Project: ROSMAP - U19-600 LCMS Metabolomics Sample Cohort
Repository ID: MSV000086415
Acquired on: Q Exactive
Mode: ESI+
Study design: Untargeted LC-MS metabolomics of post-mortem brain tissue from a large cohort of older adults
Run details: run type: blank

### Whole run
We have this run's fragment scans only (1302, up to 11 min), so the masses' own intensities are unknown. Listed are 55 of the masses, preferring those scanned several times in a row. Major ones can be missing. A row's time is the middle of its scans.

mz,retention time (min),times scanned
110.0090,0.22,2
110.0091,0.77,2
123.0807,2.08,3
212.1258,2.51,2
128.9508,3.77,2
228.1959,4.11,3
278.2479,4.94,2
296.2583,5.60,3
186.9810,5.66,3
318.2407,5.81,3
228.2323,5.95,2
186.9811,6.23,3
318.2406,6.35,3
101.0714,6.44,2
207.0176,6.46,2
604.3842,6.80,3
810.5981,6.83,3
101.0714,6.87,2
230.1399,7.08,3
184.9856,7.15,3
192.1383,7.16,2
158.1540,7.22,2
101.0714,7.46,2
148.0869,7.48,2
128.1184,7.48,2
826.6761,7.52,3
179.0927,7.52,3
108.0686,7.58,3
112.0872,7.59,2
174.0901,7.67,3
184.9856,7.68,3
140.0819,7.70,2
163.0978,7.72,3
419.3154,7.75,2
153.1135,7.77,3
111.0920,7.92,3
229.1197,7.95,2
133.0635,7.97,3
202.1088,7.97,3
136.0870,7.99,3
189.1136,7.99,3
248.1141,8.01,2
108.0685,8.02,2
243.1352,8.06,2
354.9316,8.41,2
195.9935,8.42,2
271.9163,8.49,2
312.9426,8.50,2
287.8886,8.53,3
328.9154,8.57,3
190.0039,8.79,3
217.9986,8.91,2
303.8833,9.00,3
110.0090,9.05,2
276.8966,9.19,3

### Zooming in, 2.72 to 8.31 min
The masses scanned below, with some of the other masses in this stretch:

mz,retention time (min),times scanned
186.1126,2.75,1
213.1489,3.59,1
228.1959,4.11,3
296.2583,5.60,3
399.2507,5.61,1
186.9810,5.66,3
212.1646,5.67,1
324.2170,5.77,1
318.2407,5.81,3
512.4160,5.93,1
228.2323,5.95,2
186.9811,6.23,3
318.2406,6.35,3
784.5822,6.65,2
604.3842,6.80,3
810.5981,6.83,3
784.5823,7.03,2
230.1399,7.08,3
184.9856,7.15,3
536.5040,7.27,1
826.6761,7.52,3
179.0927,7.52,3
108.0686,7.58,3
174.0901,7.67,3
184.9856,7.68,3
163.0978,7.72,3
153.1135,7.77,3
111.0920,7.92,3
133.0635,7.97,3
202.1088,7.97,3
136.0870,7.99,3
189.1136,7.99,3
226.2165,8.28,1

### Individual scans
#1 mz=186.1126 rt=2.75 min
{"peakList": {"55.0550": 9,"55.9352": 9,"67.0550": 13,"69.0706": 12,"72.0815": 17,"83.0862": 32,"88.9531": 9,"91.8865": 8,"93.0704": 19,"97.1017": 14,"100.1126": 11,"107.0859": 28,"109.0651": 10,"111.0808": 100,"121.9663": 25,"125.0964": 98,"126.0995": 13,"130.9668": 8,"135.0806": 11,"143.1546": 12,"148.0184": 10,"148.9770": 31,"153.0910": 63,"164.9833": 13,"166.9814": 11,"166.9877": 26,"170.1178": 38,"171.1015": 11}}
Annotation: Ion formula probably C9H16NO3+. Confidence 0.79.
Fragment ions: 55.0550 = C4H7+ (loss of C5H9NO3); 67.0550 = C5H7+ (loss of C4H9NO3); 69.0706 = C5H9+ (loss of C4H7NO3); 72.0815 = C4H10N+ (loss of C5H6O3); 83.0862 = C6H11+ (loss of C3H5NO3); 93.0704 = C7H9+ (loss of C2H7NO3); 97.1017 = C7H13+ (loss of C2H3NO3); 100.1126 = C6H14N+ (loss of C3H2O3); 107.0859 = C8H11+ (loss of CH5NO3); 109.0651 = C7H9O+ (loss of C2H7NO2); 111.0808 = C7H11O+ (loss of C2H5NO2); 125.0964 = C8H13O+ (loss of CH3NO2)

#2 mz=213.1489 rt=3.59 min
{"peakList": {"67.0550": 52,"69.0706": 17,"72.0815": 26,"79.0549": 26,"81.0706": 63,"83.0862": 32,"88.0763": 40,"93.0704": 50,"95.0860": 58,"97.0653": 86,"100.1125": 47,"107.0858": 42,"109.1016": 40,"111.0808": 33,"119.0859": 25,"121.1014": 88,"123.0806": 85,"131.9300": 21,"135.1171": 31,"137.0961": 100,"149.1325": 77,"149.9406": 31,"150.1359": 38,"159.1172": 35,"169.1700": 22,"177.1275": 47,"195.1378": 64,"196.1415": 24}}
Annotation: Precursor loses H2O to 195.1378, 2 H2O to 177.1275, 3 H2O to 159.1172, CH2O2 + H2O to 149.1325.

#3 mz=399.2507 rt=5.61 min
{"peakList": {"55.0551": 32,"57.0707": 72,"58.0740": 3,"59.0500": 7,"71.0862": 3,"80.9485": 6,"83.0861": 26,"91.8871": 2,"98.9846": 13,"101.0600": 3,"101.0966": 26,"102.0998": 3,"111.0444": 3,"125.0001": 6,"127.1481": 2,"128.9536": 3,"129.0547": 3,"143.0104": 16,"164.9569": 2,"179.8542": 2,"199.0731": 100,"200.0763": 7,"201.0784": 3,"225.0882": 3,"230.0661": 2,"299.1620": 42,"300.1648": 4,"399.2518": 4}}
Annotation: Tri(butoxyethyl)phosphate, CCCCOCCOP(=O)(OCCOCCCC)OCCOCCCC; C18H39O7P, [M+H]+. No standard was run. Confidence 0.96. Likely class: Organic phosphoric acids and derivatives.
Chance of each structure for C18H39O7P [M+H]+: 0.96 Tri(butoxyethyl)phosphate, CCCCOCCOP(=O)(OCCOCCCC)OCCOCCCC; 0.04 other
Fragment ions: 55.0551 = C4H7+; 57.0707 = C4H9+ (piece *CCCC); 59.0500 = C3H7O+; 83.0861 = C6H11+; 98.9846 = H4O4P+; 101.0966 = C6H13O+ (piece *CCOCCCC); 125.0001 = C2H6O4P+; 143.0104 = C2H8O5P+; 199.0731 = C6H16O5P+; 299.1620 = C12H28O6P+ (piece *OP(=O)(OCCOCCCC)OCCOCCCC); 399.2518 = precursor

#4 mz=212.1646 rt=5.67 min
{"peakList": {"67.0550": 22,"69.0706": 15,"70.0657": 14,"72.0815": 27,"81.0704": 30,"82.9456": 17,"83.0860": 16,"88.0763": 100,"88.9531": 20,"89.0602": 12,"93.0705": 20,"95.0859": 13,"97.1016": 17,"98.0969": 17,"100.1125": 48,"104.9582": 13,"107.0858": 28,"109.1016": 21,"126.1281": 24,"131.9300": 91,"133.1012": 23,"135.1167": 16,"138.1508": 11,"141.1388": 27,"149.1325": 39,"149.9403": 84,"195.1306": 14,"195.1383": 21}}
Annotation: The ion is C12H22NO2+. Confidence 1.00.
Fragment ions: 67.0550 = C5H7+ (loss of C7H15NO2); 69.0706 = C5H9+ (loss of C7H13NO2); 81.0704 = C6H9+ (loss of C6H13NO2); 83.0860 = C6H11+ (loss of C6H11NO2); 93.0705 = C7H9+ (loss of C5H13NO2); 95.0859 = C7H11+ (loss of C5H11NO2); 97.1016 = C7H13+ (loss of C5H9NO2); 107.0858 = C8H11+ (loss of C4H11NO2); 109.1016 = C8H13+ (loss of C4H9NO2); 133.1012 = C10H13+; 135.1167 = C10H15+ (loss of C2H7NO2); 149.1325 = C11H17+ (loss of CH5NO2); 195.1383 = C12H19O2+ (loss of NH3)

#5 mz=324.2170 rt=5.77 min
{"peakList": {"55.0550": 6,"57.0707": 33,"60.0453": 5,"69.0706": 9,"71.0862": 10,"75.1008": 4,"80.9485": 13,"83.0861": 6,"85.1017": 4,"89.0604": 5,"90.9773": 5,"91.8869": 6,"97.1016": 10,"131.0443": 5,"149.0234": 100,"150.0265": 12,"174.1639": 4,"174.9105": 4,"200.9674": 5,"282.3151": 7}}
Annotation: C18H30NO4+; most likely C18H26O4 as [M+NH4]+. No structure assigned. Confidence 0.97. Likely class: Benzene and substituted derivatives.
Chance of each structure for C18H26O4 [M+NH4]+: 0.14 Dipentyl phthalate, CCCCCOC(=O)c1ccccc1C(=O)OCCCCC; 0.03 Monoisodecyl phthalate, CC(C)CCCCCCCOC(=O)c1ccccc1C(=O)O; 0.83 other
Fragment ions: 55.0550 = C4H7+; 57.0707 = C4H9+; 69.0706 = C5H9+; 71.0862 = C5H11+; 83.0861 = C6H11+; 85.1017 = C6H13+; 97.1016 = C7H13+; 149.0234 = C8H5O3+

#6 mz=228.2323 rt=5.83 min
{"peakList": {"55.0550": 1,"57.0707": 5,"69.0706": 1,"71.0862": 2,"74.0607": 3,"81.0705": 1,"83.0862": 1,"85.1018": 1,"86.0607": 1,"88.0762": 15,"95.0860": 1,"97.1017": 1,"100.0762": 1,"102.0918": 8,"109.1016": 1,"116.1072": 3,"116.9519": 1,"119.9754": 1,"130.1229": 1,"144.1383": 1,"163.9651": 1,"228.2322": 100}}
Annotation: Tetradecanamide, CCCCCCCCCCCCCC(N)=O or a close isomer (C14H29NO, [M+H]+). Confidence 0.93. Likely class: Fatty Acyls.
Fragment ions: 57.0707 = C4H9+ (loss of C10H21NO); 69.0706 = C5H9+ (loss of C9H21NO); 71.0862 = C5H11+ (loss of C9H19NO); 74.0607 = C3H8NO+ (loss of C11H22); 81.0705 = C6H9+; 83.0862 = C6H11+ (loss of C8H19NO); 85.1018 = C6H13+ (loss of C8H17NO); 88.0762 = C4H10NO+ (loss of C10H20); 95.0860 = C7H11+; 100.0762 = C5H10NO+ (loss of C9H20); 102.0918 = C5H12NO+ (loss of C9H18); 109.1016 = C8H13+; 116.1072 = C6H14NO+ (loss of C8H16); 130.1229 = C7H16NO+ (loss of C7H14); 228.2322 = precursor

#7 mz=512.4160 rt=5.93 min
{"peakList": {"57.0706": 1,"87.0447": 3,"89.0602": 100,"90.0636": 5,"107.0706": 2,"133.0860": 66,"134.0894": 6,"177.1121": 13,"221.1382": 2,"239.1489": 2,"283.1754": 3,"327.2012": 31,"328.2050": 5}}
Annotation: C26H58NO8+; most likely C26H54O8 as [M+NH4]+. No structure assigned. Confidence 0.96. Likely class: Organooxygen compounds.
Fragment ions: 89.0602 = C4H9O2+; 133.0860 = C6H13O3+; 177.1121 = C8H17O4+; 327.2012 = C14H31O8+ (loss of C12H27N)

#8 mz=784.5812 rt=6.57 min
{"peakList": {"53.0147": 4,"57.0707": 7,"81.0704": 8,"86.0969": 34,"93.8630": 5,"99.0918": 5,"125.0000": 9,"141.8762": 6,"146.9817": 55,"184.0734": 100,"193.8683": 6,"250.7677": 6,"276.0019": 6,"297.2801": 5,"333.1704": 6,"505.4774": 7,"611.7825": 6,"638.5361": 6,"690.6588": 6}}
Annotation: Ion formula probably C42H84NNaO8P+. Confidence 0.89. Likely class: Glycerophospholipids. A better scan would help confirm this.
Fragment ions: 57.0707 = C4H9+; 81.0704 = C6H9+; 86.0969 = C5H12N+; 146.9817 = C2H5NaO4P+; 297.2801 = C19H37O2+; 333.1704 = C19H25O5+

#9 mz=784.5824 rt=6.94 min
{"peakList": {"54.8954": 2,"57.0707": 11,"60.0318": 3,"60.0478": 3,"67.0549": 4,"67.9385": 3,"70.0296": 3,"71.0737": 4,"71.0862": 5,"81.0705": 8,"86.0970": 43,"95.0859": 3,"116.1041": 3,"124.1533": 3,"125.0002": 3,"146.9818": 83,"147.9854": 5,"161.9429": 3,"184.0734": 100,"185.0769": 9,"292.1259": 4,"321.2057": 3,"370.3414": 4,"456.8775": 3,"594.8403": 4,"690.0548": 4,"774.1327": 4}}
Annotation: The ion is C42H84NNaO8P+. Confidence 0.98. Likely class: Glycerophospholipids. A better scan would help confirm this.
Fragment ions: 57.0707 = C4H9+; 67.0549 = C5H7+; 71.0862 = C5H11+; 81.0705 = C6H9+; 86.0970 = C5H12N+; 146.9818 = C2H5NaO4P+

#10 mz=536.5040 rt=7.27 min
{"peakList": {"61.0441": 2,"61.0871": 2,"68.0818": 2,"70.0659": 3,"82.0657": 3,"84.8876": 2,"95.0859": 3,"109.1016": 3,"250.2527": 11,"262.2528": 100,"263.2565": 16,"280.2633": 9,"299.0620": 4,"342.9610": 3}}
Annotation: Tentatively the lipid Cer 34:2;O2 (C34H65NO3, [M+H]+). Confidence 0.53.
Fragment ions: 250.2527 = C17H32N+; 262.2528 = C18H32N+; 280.2633 = C18H34NO+

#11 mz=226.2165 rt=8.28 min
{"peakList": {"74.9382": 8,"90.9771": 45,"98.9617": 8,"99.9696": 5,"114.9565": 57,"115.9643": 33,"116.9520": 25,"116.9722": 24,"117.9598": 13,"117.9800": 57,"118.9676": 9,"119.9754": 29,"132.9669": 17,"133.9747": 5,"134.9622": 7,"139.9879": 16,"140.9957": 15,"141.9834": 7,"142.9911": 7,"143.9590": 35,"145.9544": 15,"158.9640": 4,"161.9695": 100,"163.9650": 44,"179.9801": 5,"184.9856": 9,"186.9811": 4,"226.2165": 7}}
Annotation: Likely inorganic or metal-containing ion. Confidence 0.80.

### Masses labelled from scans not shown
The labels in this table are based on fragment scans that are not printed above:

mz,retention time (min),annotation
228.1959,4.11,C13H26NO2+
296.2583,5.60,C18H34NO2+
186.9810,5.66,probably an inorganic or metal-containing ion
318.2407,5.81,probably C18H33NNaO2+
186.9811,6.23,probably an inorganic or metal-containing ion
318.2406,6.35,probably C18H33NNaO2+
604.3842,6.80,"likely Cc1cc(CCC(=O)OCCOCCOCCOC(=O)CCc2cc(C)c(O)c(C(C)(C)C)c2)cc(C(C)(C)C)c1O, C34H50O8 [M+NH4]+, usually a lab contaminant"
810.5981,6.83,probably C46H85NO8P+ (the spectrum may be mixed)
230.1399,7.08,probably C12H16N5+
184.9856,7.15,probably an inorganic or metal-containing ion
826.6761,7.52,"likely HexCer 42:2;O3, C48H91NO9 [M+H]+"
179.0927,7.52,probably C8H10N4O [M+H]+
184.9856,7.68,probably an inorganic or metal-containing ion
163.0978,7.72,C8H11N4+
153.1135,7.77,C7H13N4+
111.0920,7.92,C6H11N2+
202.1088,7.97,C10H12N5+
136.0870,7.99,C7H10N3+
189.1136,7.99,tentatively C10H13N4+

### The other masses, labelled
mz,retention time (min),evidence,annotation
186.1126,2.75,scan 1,tentatively C9H16NO3+
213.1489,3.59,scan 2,unlabelled
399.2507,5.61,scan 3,"Tri(butoxyethyl)phosphate, C18H39O7P [M+H]+, usually a lab contaminant"
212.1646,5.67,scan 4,C12H22NO2+
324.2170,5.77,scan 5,probably C18H26O4 [M+NH4]+
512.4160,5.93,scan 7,"probably C26H54O8 [M+NH4]+, in a PEG-type series, so probably a contaminant"
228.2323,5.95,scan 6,"Tetradecanamide or an isomer, C14H29NO [M+H]+, usually a lab contaminant"
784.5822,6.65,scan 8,tentatively C42H84NNaO8P+
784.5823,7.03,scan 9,probably C42H84NNaO8P+
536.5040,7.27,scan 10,"tentatively Cer 34:2;O2, C34H65NO3 [M+H]+"
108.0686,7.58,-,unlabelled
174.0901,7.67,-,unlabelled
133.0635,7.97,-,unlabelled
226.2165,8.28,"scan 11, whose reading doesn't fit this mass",unlabelled